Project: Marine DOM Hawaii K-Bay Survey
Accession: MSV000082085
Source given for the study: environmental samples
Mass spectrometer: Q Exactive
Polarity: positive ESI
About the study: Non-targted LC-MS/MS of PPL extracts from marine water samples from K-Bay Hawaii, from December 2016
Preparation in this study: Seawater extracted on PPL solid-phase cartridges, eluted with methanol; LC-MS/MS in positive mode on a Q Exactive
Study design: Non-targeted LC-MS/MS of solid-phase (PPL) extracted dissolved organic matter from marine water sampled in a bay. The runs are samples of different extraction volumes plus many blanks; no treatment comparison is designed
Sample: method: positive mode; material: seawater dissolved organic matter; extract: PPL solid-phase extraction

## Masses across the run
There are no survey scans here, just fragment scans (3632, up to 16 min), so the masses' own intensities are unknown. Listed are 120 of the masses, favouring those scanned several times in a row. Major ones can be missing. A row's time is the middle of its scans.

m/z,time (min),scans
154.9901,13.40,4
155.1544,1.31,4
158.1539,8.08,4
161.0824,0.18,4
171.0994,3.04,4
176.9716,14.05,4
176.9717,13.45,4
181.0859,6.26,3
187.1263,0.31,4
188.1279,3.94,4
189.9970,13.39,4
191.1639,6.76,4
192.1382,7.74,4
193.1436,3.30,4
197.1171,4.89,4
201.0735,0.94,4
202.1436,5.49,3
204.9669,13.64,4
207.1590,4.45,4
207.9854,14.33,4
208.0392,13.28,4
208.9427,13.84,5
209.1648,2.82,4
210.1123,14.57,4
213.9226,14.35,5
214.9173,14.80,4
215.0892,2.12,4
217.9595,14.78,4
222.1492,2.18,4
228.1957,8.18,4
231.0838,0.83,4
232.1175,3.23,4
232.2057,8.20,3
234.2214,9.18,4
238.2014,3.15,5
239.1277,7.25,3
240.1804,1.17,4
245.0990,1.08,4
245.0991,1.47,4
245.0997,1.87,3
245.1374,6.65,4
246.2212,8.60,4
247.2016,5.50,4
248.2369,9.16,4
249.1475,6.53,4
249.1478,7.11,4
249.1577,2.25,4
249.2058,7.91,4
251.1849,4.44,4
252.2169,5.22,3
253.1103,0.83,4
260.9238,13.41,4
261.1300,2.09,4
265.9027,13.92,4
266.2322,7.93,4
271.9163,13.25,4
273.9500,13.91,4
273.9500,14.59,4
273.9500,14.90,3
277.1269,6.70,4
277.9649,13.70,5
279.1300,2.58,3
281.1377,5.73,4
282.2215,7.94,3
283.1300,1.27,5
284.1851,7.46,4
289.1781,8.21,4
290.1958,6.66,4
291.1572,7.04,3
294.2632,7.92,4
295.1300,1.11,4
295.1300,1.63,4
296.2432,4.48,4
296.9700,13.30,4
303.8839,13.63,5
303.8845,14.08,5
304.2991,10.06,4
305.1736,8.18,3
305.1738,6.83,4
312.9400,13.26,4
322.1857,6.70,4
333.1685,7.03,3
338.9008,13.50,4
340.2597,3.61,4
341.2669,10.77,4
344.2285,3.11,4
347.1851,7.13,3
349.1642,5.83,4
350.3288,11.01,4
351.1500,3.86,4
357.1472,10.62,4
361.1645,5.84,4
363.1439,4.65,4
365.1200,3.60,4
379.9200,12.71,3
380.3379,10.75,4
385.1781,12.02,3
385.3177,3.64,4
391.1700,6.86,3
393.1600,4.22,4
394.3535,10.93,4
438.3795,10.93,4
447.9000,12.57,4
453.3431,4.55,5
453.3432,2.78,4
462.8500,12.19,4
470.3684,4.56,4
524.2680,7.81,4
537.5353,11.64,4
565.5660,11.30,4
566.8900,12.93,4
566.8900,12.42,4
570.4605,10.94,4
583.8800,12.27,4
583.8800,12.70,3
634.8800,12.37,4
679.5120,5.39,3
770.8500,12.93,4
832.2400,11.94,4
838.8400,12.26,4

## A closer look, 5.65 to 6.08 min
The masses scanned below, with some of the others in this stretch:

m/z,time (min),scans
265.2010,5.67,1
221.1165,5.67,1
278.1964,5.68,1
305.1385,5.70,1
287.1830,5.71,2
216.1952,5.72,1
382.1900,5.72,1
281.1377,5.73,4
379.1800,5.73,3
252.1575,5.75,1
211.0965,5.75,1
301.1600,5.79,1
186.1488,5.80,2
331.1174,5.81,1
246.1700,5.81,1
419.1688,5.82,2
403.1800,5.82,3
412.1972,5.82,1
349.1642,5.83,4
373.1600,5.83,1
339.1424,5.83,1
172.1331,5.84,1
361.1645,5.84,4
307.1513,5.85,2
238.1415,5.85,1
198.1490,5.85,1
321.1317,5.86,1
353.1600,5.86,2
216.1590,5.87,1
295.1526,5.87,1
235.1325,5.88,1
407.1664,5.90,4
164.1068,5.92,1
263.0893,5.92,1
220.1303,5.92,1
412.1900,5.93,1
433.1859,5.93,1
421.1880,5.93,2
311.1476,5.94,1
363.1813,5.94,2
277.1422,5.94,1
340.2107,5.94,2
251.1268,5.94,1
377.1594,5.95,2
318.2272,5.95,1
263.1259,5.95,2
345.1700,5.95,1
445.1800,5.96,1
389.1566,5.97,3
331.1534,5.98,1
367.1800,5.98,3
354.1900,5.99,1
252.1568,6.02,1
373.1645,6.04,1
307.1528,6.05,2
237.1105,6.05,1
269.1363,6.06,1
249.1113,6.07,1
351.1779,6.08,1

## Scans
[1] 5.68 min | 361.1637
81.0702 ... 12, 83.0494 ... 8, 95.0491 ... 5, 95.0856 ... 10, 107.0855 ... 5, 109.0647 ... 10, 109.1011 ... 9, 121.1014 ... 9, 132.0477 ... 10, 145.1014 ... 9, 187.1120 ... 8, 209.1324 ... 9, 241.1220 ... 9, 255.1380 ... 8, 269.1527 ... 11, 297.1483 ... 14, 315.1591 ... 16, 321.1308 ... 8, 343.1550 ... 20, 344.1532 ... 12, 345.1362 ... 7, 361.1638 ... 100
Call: Ion C20H25O6+, likely [M+H]+ of C20H24O6; structure open. Estimated probability 0.84.
Fragment ions:
m/z 361.1638 precursor
m/z 343.1550 C20H23O5+ (loss of H2O)
m/z 315.1591 C19H23O4+ (loss of CH2O2)
m/z 297.1483 C19H21O3+ (loss of CH2O2 + H2O)
m/z 269.1527 C18H21O2+ (loss of C2H4O4)
m/z 255.1380 C17H19O2+ (loss of C3H6O4)
m/z 241.1220 C16H17O2+ (loss of C4H8O4)
m/z 209.1324 C16H17+ (loss of C4H8O6)
m/z 187.1120 C13H15O+ (loss of C7H10O5)
m/z 145.1014 C11H13+
m/z 121.1014 C9H13+
m/z 109.1011 C8H13+
m/z 109.0647 C7H9O+
m/z 107.0855 C8H11+
m/z 95.0856 C7H11+
m/z 95.0491 C6H7O+
m/z 83.0494 C5H7O+
m/z 81.0702 C6H9+

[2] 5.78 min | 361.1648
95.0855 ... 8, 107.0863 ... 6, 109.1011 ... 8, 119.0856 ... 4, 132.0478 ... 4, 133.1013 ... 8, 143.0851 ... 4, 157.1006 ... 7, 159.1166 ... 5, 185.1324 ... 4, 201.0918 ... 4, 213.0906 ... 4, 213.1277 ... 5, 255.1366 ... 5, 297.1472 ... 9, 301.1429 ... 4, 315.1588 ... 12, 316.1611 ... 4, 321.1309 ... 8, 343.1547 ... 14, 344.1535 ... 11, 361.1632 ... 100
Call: Ion C20H25O6+, likely [M+H]+ of C20H24O6; structure open. Estimated probability 0.84.
Fragment ions:
m/z 361.1632 precursor
m/z 343.1547 C20H23O5+ (loss of H2O)
m/z 315.1588 C19H23O4+ (loss of CH2O2)
m/z 301.1429 C18H21O4+ (loss of C2H4O2)
m/z 297.1472 C19H21O3+ (loss of CH2O2 + H2O)
m/z 255.1366 C17H19O2+ (loss of C3H6O4)
m/z 213.1277 C15H17O+ (loss of C5H8O5)
m/z 213.0906 C14H13O2+ (loss of C6H12O4)
m/z 201.0918 C13H13O2+ (loss of C7H12O4)
m/z 185.1324 C14H17+ (loss of C6H8O6)
m/z 159.1166 C12H15+
m/z 157.1006 C12H13+
m/z 143.0851 C11H11+
m/z 133.1013 C10H13+
m/z 119.0856 C9H11+
m/z 109.1011 C8H13+
m/z 107.0863 C8H11+
m/z 95.0855 C7H11+

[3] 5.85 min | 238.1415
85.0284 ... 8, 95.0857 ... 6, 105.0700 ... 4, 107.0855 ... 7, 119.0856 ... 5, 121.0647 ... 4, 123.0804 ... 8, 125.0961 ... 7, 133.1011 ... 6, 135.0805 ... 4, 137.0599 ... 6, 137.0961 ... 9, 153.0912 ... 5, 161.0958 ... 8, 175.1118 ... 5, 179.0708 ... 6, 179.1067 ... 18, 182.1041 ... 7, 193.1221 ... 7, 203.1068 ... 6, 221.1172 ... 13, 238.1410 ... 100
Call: Ion C11H21NNaO3+, likely [M+Na]+ of C11H21NO3; structure open. This scan alone may not settle the call. Estimated probability 0.73.
Fragment ions:
m/z 238.1410 precursor
m/z 179.1067 C11H15O2+
m/z 161.0958 C11H13O+
m/z 153.0912 C9H13O2+
m/z 137.0961 C9H13O+
m/z 137.0599 C8H9O2+
m/z 135.0805 C9H11O+
m/z 133.1011 C10H13+
m/z 125.0961 C8H13O+ (loss of C3H8NNaO2)
m/z 123.0804 C8H11O+
m/z 121.0647 C8H9O+
m/z 119.0856 C9H11+
m/z 107.0855 C8H11+
m/z 105.0700 C8H9+
m/z 95.0857 C7H11+ (loss of C4H10NNaO3)
m/z 85.0284 C4H5O2+ (loss of C7H16NNaO)

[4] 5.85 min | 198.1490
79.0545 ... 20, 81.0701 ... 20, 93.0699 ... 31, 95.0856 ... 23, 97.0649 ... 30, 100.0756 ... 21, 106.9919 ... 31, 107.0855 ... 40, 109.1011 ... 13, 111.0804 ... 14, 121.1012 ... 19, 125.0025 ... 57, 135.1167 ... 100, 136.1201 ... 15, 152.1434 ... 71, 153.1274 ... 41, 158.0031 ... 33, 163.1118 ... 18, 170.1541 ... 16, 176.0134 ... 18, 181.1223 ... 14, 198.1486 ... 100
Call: Composition C11H20NO2+; not identified further. Estimated probability 1.00.
Ranked candidates for C11H19NO2 [M+H]+:
azacyclododecane-2,12-dione, O=C1CCCCCCCCCC(=O)N1 0.11
other 0.89
Fragment ions:
m/z 198.1486 precursor
m/z 181.1223 C11H17O2+ (loss of NH3)
m/z 170.1541 C10H20NO+ (loss of CO)
m/z 163.1118 C11H15O+ (loss of H2O + NH3)
m/z 153.1274 C10H17O+ (loss of CH3NO)
m/z 152.1434 C10H18N+ (loss of CH2O2)
m/z 135.1167 C10H15+ (loss of CH5NO2)
m/z 121.1012 C9H13+ (loss of C2H7NO2)
m/z 111.0804 C7H11O+ (loss of C4H9NO)
m/z 109.1011 C8H13+ (loss of C3H7NO2)
m/z 107.0855 C8H11+ (loss of C3H9NO2)
m/z 100.0756 C5H10NO+ (loss of C6H10O)
m/z 97.0649 C6H9O+ (loss of C5H11NO)
m/z 95.0856 C7H11+ (loss of C4H9NO2)
m/z 93.0699 C7H9+ (loss of C4H11NO2)
m/z 81.0701 C6H9+ (loss of C5H11NO2)
m/z 79.0545 C6H7+ (loss of C5H13NO2)

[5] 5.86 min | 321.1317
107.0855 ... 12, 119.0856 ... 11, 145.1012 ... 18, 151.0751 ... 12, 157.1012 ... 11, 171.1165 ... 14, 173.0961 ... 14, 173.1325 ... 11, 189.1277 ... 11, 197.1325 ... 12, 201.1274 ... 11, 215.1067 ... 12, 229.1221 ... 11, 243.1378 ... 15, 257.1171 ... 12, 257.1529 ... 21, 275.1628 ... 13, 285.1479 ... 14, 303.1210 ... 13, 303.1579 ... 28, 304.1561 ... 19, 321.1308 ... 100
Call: Precursor loses H2O to 303.1210, CH2O2 + H2O to 257.1171, C6H8O6 to 145.1012. Low-mass fragments fit 173.1325 C13H17+, 171.1165 C13H15+, 157.1012 C12H13+, 145.1012 C11H13+, 119.0856 C9H11+, 107.0855 C8H11+. No formula scored well. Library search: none.

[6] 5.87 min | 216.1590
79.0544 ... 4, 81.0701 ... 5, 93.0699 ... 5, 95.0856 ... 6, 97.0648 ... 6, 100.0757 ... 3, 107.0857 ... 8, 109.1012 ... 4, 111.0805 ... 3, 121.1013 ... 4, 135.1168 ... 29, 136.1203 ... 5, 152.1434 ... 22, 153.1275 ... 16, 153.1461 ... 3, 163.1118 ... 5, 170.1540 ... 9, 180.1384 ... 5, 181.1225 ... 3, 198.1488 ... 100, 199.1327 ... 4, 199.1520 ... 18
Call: Appears at about the same time as scan 3, and together they fit one molecule, C11H21NO3, as [M+Na]+ there and [M+H]+ here. So this ion is probably C11H22NO3+.
Fragment ions:
m/z 199.1327 C11H19O3+ (loss of NH3)
m/z 198.1488 C11H20NO2+ (loss of H2O)
m/z 181.1225 C11H17O2+ (loss of H2O + NH3)
m/z 180.1384 C11H18NO+ (loss of 2 H2O)
m/z 170.1540 C10H20NO+ (loss of CH2O2)
m/z 163.1118 C11H15O+ (loss of 2 H2O + NH3)
m/z 153.1275 C10H17O+ (loss of CH5NO2)
m/z 152.1434 C10H18N+ (loss of CH2O2 + H2O)
m/z 135.1168 C10H15+
m/z 111.0805 C7H11O+ (loss of C4H11NO2)
m/z 109.1012 C8H13+ (loss of C3H9NO3)
m/z 107.0857 C8H11+
m/z 100.0757 C5H10NO+ (loss of C6H12O2)
m/z 97.0648 C6H9O+ (loss of C5H13NO2)
m/z 95.0856 C7H11+ (loss of C4H11NO3)
m/z 93.0699 C7H9+
m/z 81.0701 C6H9+ (loss of C5H13NO3)
m/z 79.0544 C6H7+

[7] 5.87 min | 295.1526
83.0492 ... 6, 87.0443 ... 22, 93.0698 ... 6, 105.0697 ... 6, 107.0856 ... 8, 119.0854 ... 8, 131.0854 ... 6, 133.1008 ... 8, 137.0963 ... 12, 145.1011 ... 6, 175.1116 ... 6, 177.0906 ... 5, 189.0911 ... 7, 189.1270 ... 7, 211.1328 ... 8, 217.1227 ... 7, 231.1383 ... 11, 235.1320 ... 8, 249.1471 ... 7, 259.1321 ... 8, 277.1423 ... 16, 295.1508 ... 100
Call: Precursor loses H2O to 277.1423, 2 H2O to 259.1321, C2H4O2 to 235.1320, CH2O2 + H2O to 231.1383. Tentative formulas, best first: C16H23O5+ 0.89. The first would be C16H22O5 as [M+H]+. Under C16H23O5+: assigned product ions: 277.1423 C16H21O4+, 259.1321 C16H19O3+, 249.1471 C15H21O3+, 235.1320 C14H19O3+, 231.1383 C15H19O2+, 217.1227 C14H17O2+, 211.1328 C12H19O3+, 189.1270 C13H17O+, 189.0911 C12H13O2+, 177.0906 C11H13O2+, 175.1116 C12H15O+, 145.1011 C11H13+, 137.0963 C9H13O+, 133.1008 C10H13+, 131.0854 C10H11+, 119.0854 C9H11+, 107.0856 C8H11+, 105.0697 C8H9+, 93.0698 C7H9+, 87.0443 C4H7O2+, 83.0492 C5H7O+. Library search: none. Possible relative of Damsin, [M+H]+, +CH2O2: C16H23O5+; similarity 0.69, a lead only.

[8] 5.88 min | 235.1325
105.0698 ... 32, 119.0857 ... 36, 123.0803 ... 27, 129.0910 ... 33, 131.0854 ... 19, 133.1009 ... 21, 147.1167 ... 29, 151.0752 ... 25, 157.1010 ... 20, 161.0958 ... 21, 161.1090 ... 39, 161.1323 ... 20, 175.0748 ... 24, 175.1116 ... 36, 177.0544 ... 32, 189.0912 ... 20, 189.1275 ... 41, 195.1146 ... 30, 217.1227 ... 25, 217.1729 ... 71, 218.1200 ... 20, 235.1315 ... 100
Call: Ion C14H19O3+, likely [M+H]+ of C14H18O3; structure open. Estimated probability 0.84.
Fragment ions:
m/z 235.1315 precursor
m/z 217.1227 C14H17O2+ (loss of H2O)
m/z 189.1275 C13H17O+ (loss of CH2O2)
m/z 189.0912 C12H13O2+ (loss of C2H6O)
m/z 177.0544 C10H9O3+ (loss of C4H10)
m/z 175.1116 C12H15O+ (loss of C2H4O2)
m/z 175.0748 C11H11O2+ (loss of C3H8O)
m/z 161.1323 C12H17+ (loss of C2H2O3)
m/z 161.0958 C11H13O+ (loss of C3H6O2)
m/z 157.1010 C12H13+ (loss of C2H6O3)
m/z 151.0752 C9H11O2+ (loss of C5H8O)
m/z 147.1167 C11H15+ (loss of C3H4O3)
m/z 133.1009 C10H13+ (loss of C4H6O3)
m/z 131.0854 C10H11+ (loss of C4H8O3)
m/z 129.0910 C7H13O2+ (loss of C7H6O)
m/z 123.0803 C8H11O+ (loss of C6H8O2)
m/z 119.0857 C9H11+ (loss of C5H8O3)
m/z 105.0698 C8H9+ (loss of C6H10O3)

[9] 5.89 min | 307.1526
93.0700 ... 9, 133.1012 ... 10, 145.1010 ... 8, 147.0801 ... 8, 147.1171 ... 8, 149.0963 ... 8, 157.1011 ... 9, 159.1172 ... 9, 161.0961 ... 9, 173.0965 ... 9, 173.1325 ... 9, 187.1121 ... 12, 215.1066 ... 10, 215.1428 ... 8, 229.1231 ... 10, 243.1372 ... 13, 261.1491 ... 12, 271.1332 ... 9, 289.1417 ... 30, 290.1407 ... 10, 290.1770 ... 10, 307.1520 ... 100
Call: [M+H]+ of C17H22O5; best candidate, uncertain: Tenulin, CC1CC2OC(=O)C3(C)C2C(OC3(C)O)C2(C)C(=O)C=CC12. This scan alone may not settle the call. Estimated probability 0.61.
Ranked candidates for C17H22O5 [M+H]+:
Tenulin, CC1CC2OC(=O)C3(C)C2C(OC3(C)O)C2(C)C(=O)C=CC12 0.61
CC1CCC2C(=C3CC3)C(=O)OC3OC4(C)CCC1C32OO4 0.04
other 0.35
Fragment ions:
m/z 307.1520 precursor
m/z 289.1417 C17H21O4+ (loss of H2O)
m/z 271.1332 C17H19O3+ (loss of 2 H2O)
m/z 261.1491 C16H21O3+ (loss of CH2O2)
m/z 243.1372 C16H19O2+ (loss of CH2O2 + H2O)
m/z 229.1231 C15H17O2+ (loss of C2H6O3)
m/z 215.1428 C15H19O+ (loss of C2H4O4)
m/z 215.1066 C14H15O2+ (loss of C3H8O3)
m/z 187.1121 C13H15O+ (loss of C4H8O4)
m/z 173.1325 C13H17+ (loss of C4H6O5)
m/z 173.0965 C12H13O+ (loss of C5H10O4)
m/z 161.0961 C11H13O+ (loss of C6H10O4)
m/z 159.1172 C12H15+ (loss of C5H8O5)
m/z 157.1011 C12H13+ (loss of C5H10O5)
m/z 149.0963 C10H13O+ (loss of C7H10O4)
m/z 147.1171 C11H15+ (loss of C6H8O5)
m/z 147.0801 C10H11O+ (loss of C7H12O4)
m/z 145.1010 C11H13+ (loss of C6H10O5)
m/z 133.1012 C10H13+ (loss of C7H10O5)
m/z 93.0700 C7H9+

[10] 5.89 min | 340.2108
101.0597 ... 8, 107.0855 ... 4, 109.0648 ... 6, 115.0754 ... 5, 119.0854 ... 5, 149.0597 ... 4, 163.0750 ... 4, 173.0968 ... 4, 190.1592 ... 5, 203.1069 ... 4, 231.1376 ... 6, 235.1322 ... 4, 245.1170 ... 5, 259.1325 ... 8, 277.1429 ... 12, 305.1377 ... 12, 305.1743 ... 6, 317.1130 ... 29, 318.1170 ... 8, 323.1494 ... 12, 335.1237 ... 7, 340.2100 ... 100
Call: Precursor loses H2O + NH3 to 305.1743. Low-mass fragments fit 119.0854 C9H11+, 107.0855 C8H11+. No formula scored well. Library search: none.

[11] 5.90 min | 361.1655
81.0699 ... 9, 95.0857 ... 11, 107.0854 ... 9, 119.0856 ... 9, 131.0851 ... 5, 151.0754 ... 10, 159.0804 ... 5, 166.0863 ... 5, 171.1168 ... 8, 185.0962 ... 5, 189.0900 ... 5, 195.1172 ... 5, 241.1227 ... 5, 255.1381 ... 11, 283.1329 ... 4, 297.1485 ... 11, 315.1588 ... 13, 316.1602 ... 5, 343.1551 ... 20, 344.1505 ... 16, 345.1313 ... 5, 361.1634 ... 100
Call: Ion C20H25O6+, likely [M+H]+ of C20H24O6; structure open. Estimated probability 0.84.
Fragment ions:
m/z 361.1634 precursor
m/z 345.1313 C19H21O6+ (loss of CH4)
m/z 343.1551 C20H23O5+ (loss of H2O)
m/z 315.1588 C19H23O4+ (loss of CH2O2)
m/z 297.1485 C19H21O3+ (loss of CH2O2 + H2O)
m/z 283.1329 C18H19O3+ (loss of C2H6O3)
m/z 255.1381 C17H19O2+ (loss of C3H6O4)
m/z 241.1227 C16H17O2+ (loss of C4H8O4)
m/z 195.1172 C15H15+ (loss of C5H10O6)
m/z 189.0900 C12H13O2+ (loss of C8H12O4)
m/z 185.0962 C13H13O+ (loss of C7H12O5)
m/z 171.1168 C13H15+ (loss of C7H10O6)
m/z 159.0804 C11H11O+
m/z 151.0754 C9H11O2+
m/z 131.0851 C10H11+
m/z 119.0856 C9H11+
m/z 107.0854 C8H11+
m/z 95.0857 C7H11+
m/z 81.0699 C6H9+

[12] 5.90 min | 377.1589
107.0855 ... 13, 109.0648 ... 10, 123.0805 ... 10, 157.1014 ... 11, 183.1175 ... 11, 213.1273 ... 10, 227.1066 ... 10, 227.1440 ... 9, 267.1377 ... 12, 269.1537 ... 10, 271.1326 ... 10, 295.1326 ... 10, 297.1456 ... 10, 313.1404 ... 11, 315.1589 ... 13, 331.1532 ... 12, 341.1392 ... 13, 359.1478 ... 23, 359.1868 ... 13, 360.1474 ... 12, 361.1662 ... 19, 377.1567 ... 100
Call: Ion C20H25O7+, likely [M+H]+ of C20H24O7; structure open. Estimated probability 0.85.
Ranked candidates for C20H24O7 [M+H]+:
Ailanthone, C=C1C(O)C2(O)OCC34C(CC5C(C)=CC(=O)C(O)C5(C)C23)OC(=O)CC14 0.16
CC1CC23OC(=O)C4C5(O)OC(C)(CC5C)C(=O)C5=CC2C(O)C1(C)OC543 0.06
other 0.78
Fragment ions:
m/z 377.1567 precursor
m/z 359.1478 C20H23O6+ (loss of H2O)
m/z 341.1392 C20H21O5+ (loss of 2 H2O)
m/z 331.1532 C19H23O5+ (loss of CH2O2)
m/z 315.1589 C19H23O4+ (loss of CH2O3)
m/z 295.1326 C19H19O3+
m/z 271.1326 C17H19O3+ (loss of C3H6O4)
m/z 269.1537 C18H21O2+ (loss of C2H4O5)
m/z 267.1377 C18H19O2+ (loss of C2H6O5)
m/z 227.1440 C16H19O+ (loss of C4H6O6)
m/z 227.1066 C15H15O2+ (loss of C5H10O5)
m/z 213.1273 C15H17O+ (loss of C5H8O6)
m/z 183.1175 C14H15+ (loss of C6H10O7)
m/z 157.1014 C12H13+
m/z 123.0805 C8H11O+
m/z 109.0648 C7H9O+
m/z 107.0855 C8H11+

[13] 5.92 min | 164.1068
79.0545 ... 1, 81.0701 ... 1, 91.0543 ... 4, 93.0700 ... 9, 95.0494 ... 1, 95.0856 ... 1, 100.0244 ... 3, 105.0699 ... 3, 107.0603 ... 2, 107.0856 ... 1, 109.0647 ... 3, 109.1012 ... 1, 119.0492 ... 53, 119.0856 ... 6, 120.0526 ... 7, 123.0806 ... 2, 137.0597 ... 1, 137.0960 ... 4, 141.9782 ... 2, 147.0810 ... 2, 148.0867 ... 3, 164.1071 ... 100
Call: Composition C10H14NO+; not identified further. Estimated probability 1.00.
Fragment ions:
m/z 164.1071 precursor
m/z 147.0810 C10H11O+ (loss of NH3)
m/z 137.0960 C9H13O+ (loss of HCN)
m/z 123.0806 C8H11O+ (loss of C2H3N)
m/z 119.0856 C9H11+ (loss of CH3NO)
m/z 119.0492 C8H7O+ (loss of C2H7N)
m/z 109.0647 C7H9O+ (loss of C3H5N)
m/z 105.0699 C8H9+ (loss of C2H5NO)
m/z 93.0700 C7H9+ (loss of C3H5NO)
m/z 91.0543 C7H7+ (loss of C3H7NO)

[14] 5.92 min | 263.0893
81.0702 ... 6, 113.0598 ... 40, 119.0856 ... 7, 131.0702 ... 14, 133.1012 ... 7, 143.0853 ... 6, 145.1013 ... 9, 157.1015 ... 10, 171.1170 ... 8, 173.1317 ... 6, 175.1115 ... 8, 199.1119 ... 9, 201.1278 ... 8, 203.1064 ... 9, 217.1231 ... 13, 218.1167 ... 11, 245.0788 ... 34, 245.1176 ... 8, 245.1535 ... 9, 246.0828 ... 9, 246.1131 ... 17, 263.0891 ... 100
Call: Ion C12H16NaO5+, likely [M+Na]+ of C12H16O5; structure open. Estimated probability 0.96.
Fragment ions:
m/z 263.0891 precursor
m/z 245.0788 C12H14NaO4+ (loss of H2O)
m/z 145.1013 C11H13+ (loss of CH3NaO5)
m/z 143.0853 C11H11+
m/z 133.1012 C10H13+ (loss of C2H3NaO5)
m/z 131.0702 C6H11O3+ (loss of C6H5NaO2)
m/z 119.0856 C9H11+ (loss of C3H5NaO5)
m/z 113.0598 C6H9O2+ (loss of C6H7NaO3)
m/z 81.0702 C6H9+ (loss of C6H7NaO5)

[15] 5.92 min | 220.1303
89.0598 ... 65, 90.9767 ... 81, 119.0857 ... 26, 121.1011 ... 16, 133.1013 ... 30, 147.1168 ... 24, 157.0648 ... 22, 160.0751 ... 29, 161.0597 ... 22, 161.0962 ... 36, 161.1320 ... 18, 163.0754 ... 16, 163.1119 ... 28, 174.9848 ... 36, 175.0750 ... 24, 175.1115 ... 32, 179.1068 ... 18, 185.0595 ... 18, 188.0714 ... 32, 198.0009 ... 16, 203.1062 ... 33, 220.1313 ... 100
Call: Composition C11H19NNaO2+; not identified further. Another ion of the same compound would help confirm this.

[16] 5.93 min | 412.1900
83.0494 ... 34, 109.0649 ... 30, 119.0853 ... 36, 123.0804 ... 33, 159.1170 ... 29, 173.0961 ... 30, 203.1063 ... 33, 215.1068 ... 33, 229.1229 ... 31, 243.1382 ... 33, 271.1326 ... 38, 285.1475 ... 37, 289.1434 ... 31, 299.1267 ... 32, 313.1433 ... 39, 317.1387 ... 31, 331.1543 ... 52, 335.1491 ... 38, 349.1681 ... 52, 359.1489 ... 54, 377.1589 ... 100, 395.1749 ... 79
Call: Low-mass fragments fit 159.1170 C12H15+, 119.0853 C9H11+. No formula scored well. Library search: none.

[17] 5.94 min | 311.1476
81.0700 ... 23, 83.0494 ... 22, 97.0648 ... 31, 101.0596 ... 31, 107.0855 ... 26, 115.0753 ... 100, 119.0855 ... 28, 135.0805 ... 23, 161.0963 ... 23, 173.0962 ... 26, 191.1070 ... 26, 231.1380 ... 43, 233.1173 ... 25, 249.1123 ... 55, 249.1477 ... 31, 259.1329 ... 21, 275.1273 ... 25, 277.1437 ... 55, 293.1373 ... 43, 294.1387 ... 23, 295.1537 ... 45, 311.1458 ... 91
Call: Precursor loses H2O to 293.1373, 2 H2O to 275.1273. Tentative formulas, best first: C16H23O6+ 0.89. The first would be C16H22O6 as [M+H]+. Under C16H23O6+: fragments: 293.1373 C16H21O5+, 275.1273 C16H19O4+, 249.1477 C15H21O3+, 249.1123 C14H17O4+, 233.1173 C14H17O3+, 231.1380 C15H19O2+, 191.1070 C12H15O2+, 173.0962 C12H13O+, 161.0963 C11H13O+, 135.0805 C9H11O+, 119.0855 C9H11+, 115.0753 C6H11O2+, 107.0855 C8H11+, 101.0596 C5H9O2+, 97.0648 C6H9O+, 83.0494 C5H7O+, 81.0700 C6H9+. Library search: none.

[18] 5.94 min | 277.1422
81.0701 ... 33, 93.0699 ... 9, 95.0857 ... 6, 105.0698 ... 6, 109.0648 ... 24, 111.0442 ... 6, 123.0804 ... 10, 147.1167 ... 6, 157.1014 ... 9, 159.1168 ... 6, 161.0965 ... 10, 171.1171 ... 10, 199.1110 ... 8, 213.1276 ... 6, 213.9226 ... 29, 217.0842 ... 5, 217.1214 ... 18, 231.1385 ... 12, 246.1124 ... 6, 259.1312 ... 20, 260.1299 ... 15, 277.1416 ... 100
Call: Composition C16H21O4+; not identified further. Estimated probability 1.00.
Fragment ions:
m/z 277.1416 precursor
m/z 259.1312 C16H19O3+ (loss of H2O)
m/z 231.1385 C15H19O2+ (loss of CH2O2)
m/z 217.1214 C14H17O2+ (loss of C2H4O2)
m/z 213.1276 C15H17O+ (loss of CH2O2 + H2O)
m/z 199.1110 C14H15O+ (loss of C2H6O3)
m/z 171.1171 C13H15+ (loss of C3H6O4)
m/z 161.0965 C11H13O+ (loss of C5H8O3)
m/z 159.1168 C12H15+ (loss of C4H6O4)
m/z 157.1014 C12H13+ (loss of C4H8O4)
m/z 147.1167 C11H15+ (loss of C5H6O4)
m/z 123.0804 C8H11O+ (loss of C8H10O3)
m/z 111.0442 C6H7O2+ (loss of C10H14O2)
m/z 109.0648 C7H9O+ (loss of C9H12O3)
m/z 105.0698 C8H9+ (loss of C8H12O4)
m/z 95.0857 C7H11+ (loss of C9H10O4)
m/z 93.0699 C7H9+ (loss of C9H12O4)
m/z 81.0701 C6H9+ (loss of C10H12O4)

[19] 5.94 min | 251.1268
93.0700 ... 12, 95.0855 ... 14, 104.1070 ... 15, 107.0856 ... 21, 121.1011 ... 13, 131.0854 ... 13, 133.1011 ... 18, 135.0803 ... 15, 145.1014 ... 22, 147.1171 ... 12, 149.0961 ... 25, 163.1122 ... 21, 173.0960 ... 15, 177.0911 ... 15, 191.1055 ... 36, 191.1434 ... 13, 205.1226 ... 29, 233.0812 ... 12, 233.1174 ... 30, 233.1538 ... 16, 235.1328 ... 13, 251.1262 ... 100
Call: Composition C14H19O4+; not identified further. Estimated probability 1.00.
Fragment ions:
m/z 251.1262 precursor
m/z 233.1174 C14H17O3+ (loss of H2O)
m/z 205.1226 C13H17O2+ (loss of CH2O2)
m/z 191.1055 C12H15O2+ (loss of C2H4O2)
m/z 177.0911 C11H13O2+ (loss of C3H6O2)
m/z 173.0960 C12H13O+ (loss of C2H6O3)
m/z 163.1122 C11H15O+ (loss of C3H4O3)
m/z 149.0961 C10H13O+ (loss of C4H6O3)
m/z 147.1171 C11H15+ (loss of C3H4O4)
m/z 145.1014 C11H13+ (loss of C3H6O4)
m/z 135.0803 C9H11O+ (loss of C5H8O3)
m/z 133.1011 C10H13+ (loss of C4H6O4)
m/z 131.0854 C10H11+ (loss of C4H8O4)
m/z 121.1011 C9H13+ (loss of C5H6O4)
m/z 107.0856 C8H11+ (loss of C6H8O4)
m/z 95.0855 C7H11+ (loss of C7H8O4)
m/z 93.0700 C7H9+ (loss of C7H10O4)

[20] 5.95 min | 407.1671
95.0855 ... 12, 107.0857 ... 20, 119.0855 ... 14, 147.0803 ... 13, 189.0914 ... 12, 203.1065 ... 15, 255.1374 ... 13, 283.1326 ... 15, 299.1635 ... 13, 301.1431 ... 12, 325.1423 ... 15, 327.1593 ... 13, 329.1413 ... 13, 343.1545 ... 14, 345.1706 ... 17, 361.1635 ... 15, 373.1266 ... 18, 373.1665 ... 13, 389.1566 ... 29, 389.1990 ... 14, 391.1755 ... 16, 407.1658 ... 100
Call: Precursor loses H2O to 389.1566, CH2O2 to 361.1635. Low-mass fragments fit 119.0855 C9H11+, 107.0857 C8H11+, 95.0855 C7H11+. No formula scored well. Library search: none.

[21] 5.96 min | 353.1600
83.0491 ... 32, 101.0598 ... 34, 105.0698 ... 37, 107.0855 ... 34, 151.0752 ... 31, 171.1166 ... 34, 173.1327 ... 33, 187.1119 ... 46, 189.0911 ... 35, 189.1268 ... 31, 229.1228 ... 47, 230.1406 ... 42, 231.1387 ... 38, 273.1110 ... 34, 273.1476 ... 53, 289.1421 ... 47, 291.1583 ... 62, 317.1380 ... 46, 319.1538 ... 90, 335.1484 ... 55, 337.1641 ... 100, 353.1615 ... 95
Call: Ion C18H25O7+, likely [M+H]+ of C18H24O7; structure open. This scan alone may not settle the call. Estimated probability 0.89.
Fragment ions:
m/z 353.1615 precursor
m/z 335.1484 C18H23O6+ (loss of H2O)
m/z 317.1380 C18H21O5+ (loss of 2 H2O)
m/z 291.1583 C17H23O4+ (loss of CH2O3)
m/z 289.1421 C17H21O4+ (loss of CH2O2 + H2O)
m/z 273.1476 C17H21O3+ (loss of CH4O4)
m/z 273.1110 C16H17O4+
m/z 231.1387 C15H19O2+ (loss of C3H6O5)
m/z 229.1228 C15H17O2+ (loss of C3H8O5)
m/z 189.1268 C13H17O+ (loss of C5H8O6)
m/z 189.0911 C12H13O2+ (loss of C6H12O5)
m/z 187.1119 C13H15O+ (loss of C5H10O6)
m/z 173.1327 C13H17+ (loss of C5H8O7)
m/z 171.1166 C13H15+ (loss of C5H10O7)
m/z 151.0752 C9H11O2+
m/z 107.0855 C8H11+
m/z 105.0698 C8H9+
m/z 101.0598 C5H9O2+
m/z 83.0491 C5H7O+

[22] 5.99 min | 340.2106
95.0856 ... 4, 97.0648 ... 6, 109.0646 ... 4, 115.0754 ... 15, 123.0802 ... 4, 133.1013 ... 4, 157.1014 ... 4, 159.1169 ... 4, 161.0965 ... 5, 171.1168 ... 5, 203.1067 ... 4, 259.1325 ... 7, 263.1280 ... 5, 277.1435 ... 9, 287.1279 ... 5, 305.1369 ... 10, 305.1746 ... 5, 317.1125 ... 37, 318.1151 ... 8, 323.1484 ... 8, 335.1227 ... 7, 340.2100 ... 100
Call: Precursor loses H2O + NH3 to 305.1746. Low-mass fragments fit 171.1168 C13H15+, 159.1169 C12H15+, 157.1014 C12H13+, 133.1013 C10H13+, 95.0856 C7H11+. No formula scored well. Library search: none.

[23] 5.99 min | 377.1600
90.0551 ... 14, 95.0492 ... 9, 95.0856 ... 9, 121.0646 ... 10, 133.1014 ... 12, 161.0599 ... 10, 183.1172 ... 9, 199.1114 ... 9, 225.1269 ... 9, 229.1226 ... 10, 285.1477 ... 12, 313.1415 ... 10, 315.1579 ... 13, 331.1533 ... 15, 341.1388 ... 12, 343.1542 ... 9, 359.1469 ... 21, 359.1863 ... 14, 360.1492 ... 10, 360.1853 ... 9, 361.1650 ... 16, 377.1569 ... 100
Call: Ion C20H25O7+, likely [M+H]+ of C20H24O7; structure open. Estimated probability 0.84.
Ranked candidates for C20H24O7 [M+H]+:
Abyssomicin T, CC1CC(C)C(O)=C2C(=O)OC34CC(C)(O)C5(C)OC23C(CC42OC52)C1=O 0.07
Ailanthone, C=C1C(O)C2(O)OCC34C(CC5C(C)=CC(=O)C(O)C5(C)C23)OC(=O)CC14 0.06
other 0.87
Fragment ions:
m/z 377.1569 precursor
m/z 359.1469 C20H23O6+ (loss of H2O)
m/z 341.1388 C20H21O5+ (loss of 2 H2O)
m/z 331.1533 C19H23O5+ (loss of CH2O2)
m/z 315.1579 C19H23O4+ (loss of CH2O3)
m/z 313.1415 C19H21O4+ (loss of CH2O2 + H2O)
m/z 285.1477 C18H21O3+ (loss of C2H4O4)
m/z 229.1226 C15H17O2+ (loss of C5H8O5)
m/z 225.1269 C16H17O+ (loss of C4H8O6)
m/z 199.1114 C14H15O+ (loss of C6H10O6)
m/z 183.1172 C14H15+ (loss of C6H10O7)
m/z 161.0599 C10H9O2+
m/z 133.1014 C10H13+
m/z 121.0646 C8H9O+
m/z 95.0856 C7H11+
m/z 95.0492 C6H7O+

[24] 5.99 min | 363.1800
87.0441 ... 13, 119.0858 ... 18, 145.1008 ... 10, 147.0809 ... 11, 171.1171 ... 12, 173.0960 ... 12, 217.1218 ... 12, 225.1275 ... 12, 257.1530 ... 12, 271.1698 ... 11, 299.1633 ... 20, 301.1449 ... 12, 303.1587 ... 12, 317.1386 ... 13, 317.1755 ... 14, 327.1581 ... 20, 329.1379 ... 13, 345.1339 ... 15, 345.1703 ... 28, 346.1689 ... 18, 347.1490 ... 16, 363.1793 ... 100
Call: Ion C20H27O6+, likely [M+H]+ of C20H26O6; structure open. Estimated probability 0.87.
Fragment ions:
m/z 363.1793 precursor
m/z 347.1490 C19H23O6+ (loss of CH4)
m/z 345.1703 C20H25O5+ (loss of H2O)
m/z 329.1379 C19H21O5+
m/z 327.1581 C20H23O4+ (loss of 2 H2O)
m/z 317.1755 C19H25O4+ (loss of CH2O2)
m/z 317.1386 C18H21O5+ (loss of C2H6O)
m/z 303.1587 C18H23O4+ (loss of C2H4O2)
m/z 301.1449 C18H21O4+ (loss of C2H6O2)
m/z 299.1633 C19H23O3+ (loss of CH2O2 + H2O)
m/z 271.1698 C18H23O2+ (loss of C2H4O4)
m/z 257.1530 C17H21O2+ (loss of C3H6O4)
m/z 225.1275 C16H17O+ (loss of C4H10O5)
m/z 217.1218 C14H17O2+ (loss of C6H10O4)
m/z 173.0960 C12H13O+ (loss of C8H14O5)
m/z 171.1171 C13H15+ (loss of C7H12O6)
m/z 147.0809 C10H11O+
m/z 145.1008 C11H13+
m/z 119.0858 C9H11+
m/z 87.0441 C4H7O2+

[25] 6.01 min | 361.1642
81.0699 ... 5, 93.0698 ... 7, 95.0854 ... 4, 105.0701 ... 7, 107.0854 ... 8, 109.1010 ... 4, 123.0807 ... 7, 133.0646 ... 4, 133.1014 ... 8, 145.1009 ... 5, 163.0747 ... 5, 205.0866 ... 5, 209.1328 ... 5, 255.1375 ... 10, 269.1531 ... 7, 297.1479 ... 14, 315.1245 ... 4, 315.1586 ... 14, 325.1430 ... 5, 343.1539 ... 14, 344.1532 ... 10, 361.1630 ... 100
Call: Composition C20H25O6+; not identified further. Estimated probability 0.97.
Fragment ions:
m/z 361.1630 precursor
m/z 343.1539 C20H23O5+ (loss of H2O)
m/z 325.1430 C20H21O4+ (loss of 2 H2O)
m/z 315.1586 C19H23O4+ (loss of CH2O2)
m/z 315.1245 C18H19O5+ (loss of C2H6O)
m/z 297.1479 C19H21O3+ (loss of CH2O2 + H2O)
m/z 269.1531 C18H21O2+ (loss of C2H4O4)
m/z 255.1375 C17H19O2+ (loss of C3H6O4)
m/z 209.1328 C16H17+ (loss of C4H8O6)
m/z 205.0866 C12H13O3+ (loss of C8H12O3)
m/z 163.0747 C10H11O2+ (loss of C10H14O4)
m/z 145.1009 C11H13+
m/z 133.1014 C10H13+
m/z 133.0646 C9H9O+
m/z 123.0807 C8H11O+
m/z 109.1010 C8H13+
m/z 107.0854 C8H11+
m/z 105.0701 C8H9+
m/z 95.0854 C7H11+
m/z 93.0698 C7H9+
m/z 81.0699 C6H9+

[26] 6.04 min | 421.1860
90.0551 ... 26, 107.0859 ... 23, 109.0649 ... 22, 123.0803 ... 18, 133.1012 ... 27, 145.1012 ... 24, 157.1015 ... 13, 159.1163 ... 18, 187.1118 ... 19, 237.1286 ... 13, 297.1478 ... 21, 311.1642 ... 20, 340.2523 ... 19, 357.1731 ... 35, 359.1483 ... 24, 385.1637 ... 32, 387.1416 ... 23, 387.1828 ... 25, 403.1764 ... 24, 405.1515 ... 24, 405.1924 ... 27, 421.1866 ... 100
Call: Tentative composition C22H29O8+. Estimated probability 0.86.
Fragment ions:
m/z 421.1866 precursor
m/z 403.1764 C22H27O7+ (loss of H2O)
m/z 387.1416 C21H23O7+
m/z 385.1637 C22H25O6+ (loss of 2 H2O)
m/z 359.1483 C20H23O6+ (loss of C2H6O2)
m/z 311.1642 C20H23O3+ (loss of C2H6O5)
m/z 297.1478 C19H21O3+ (loss of C3H8O5)
m/z 237.1286 C17H17O+ (loss of C5H12O7)
m/z 187.1118 C13H15O+
m/z 159.1163 C12H15+
m/z 157.1015 C12H13+
m/z 145.1012 C11H13+
m/z 133.1012 C10H13+
m/z 123.0803 C8H11O+
m/z 109.0649 C7H9O+
m/z 107.0859 C8H11+

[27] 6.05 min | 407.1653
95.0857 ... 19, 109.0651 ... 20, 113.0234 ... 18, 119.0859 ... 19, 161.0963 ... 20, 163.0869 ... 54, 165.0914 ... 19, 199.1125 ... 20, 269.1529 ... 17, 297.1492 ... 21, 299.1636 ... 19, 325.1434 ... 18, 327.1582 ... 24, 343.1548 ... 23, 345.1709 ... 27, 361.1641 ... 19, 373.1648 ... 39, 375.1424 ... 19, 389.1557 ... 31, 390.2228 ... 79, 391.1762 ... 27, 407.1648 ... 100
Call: Precursor loses H2O to 389.1557. Low-mass fragments fit 119.0859 C9H11+, 113.0234 C5H5O3+, 95.0857 C7H11+. No formula scored well. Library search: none.

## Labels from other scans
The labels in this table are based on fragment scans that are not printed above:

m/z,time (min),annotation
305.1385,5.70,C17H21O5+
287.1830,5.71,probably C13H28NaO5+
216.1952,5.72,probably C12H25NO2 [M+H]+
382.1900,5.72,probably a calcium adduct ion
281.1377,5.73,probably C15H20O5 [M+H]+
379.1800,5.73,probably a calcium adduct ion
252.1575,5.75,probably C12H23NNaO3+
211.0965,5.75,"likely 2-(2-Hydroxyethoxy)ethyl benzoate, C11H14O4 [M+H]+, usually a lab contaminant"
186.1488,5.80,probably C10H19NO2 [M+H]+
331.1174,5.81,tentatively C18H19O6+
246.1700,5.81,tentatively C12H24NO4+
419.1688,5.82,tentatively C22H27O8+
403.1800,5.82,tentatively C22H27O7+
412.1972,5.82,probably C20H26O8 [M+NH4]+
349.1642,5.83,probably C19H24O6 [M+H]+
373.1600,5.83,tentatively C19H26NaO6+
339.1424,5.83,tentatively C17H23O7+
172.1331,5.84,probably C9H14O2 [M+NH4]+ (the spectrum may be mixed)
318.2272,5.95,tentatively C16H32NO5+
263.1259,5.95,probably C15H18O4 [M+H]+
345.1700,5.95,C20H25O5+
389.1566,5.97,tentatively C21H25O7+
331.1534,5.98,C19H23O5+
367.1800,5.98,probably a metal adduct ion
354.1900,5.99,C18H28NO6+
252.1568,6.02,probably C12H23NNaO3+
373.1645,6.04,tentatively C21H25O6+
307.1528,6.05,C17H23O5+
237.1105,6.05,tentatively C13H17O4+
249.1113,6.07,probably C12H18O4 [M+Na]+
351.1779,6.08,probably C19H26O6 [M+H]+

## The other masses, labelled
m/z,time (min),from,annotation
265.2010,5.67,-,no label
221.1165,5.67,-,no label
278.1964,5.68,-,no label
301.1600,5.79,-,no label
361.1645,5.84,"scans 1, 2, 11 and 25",probably C20H24O6 [M+H]+
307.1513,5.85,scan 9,"tentatively Tenulin, C17H22O5 [M+H]+"
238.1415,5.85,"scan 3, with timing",probably [M+Na]+ of the molecule that gives 216.1590 (C11H21NO3)
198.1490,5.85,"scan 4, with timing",probably [M+H-H2O]+ of the molecule that gives 216.1590 (C11H21NO3)
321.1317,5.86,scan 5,no label
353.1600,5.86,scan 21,probably C18H24O7 [M+H]+
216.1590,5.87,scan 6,probably C11H21NO3 [M+H]+
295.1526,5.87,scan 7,no label
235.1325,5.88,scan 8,probably C14H18O3 [M+H]+
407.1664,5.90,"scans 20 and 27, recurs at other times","no label (perhaps background, or a peak's tail)"
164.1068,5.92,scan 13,C10H14NO+
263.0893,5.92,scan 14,probably C12H16O5 [M+Na]+
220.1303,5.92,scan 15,probably C11H19NNaO2+
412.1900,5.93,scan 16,no label
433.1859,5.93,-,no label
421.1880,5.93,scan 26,tentatively C22H29O8+
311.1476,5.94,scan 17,no label
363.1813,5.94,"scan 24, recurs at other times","probably C20H26O6 [M+H]+ (perhaps background, or a peak's tail)"
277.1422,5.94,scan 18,C16H21O4+
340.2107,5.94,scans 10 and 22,no label
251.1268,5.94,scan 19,C14H19O4+
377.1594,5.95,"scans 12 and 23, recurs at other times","probably C20H24O7 [M+H]+ (perhaps background, or a peak's tail)"
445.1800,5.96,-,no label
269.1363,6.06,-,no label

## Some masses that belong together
- At 5.87 min, 3 masses probably come from one molecule, C11H21NO3: 216.1590 [M+H]+, 238.1415 [M+Na]+ and 198.1490 [M+H-H2O]+.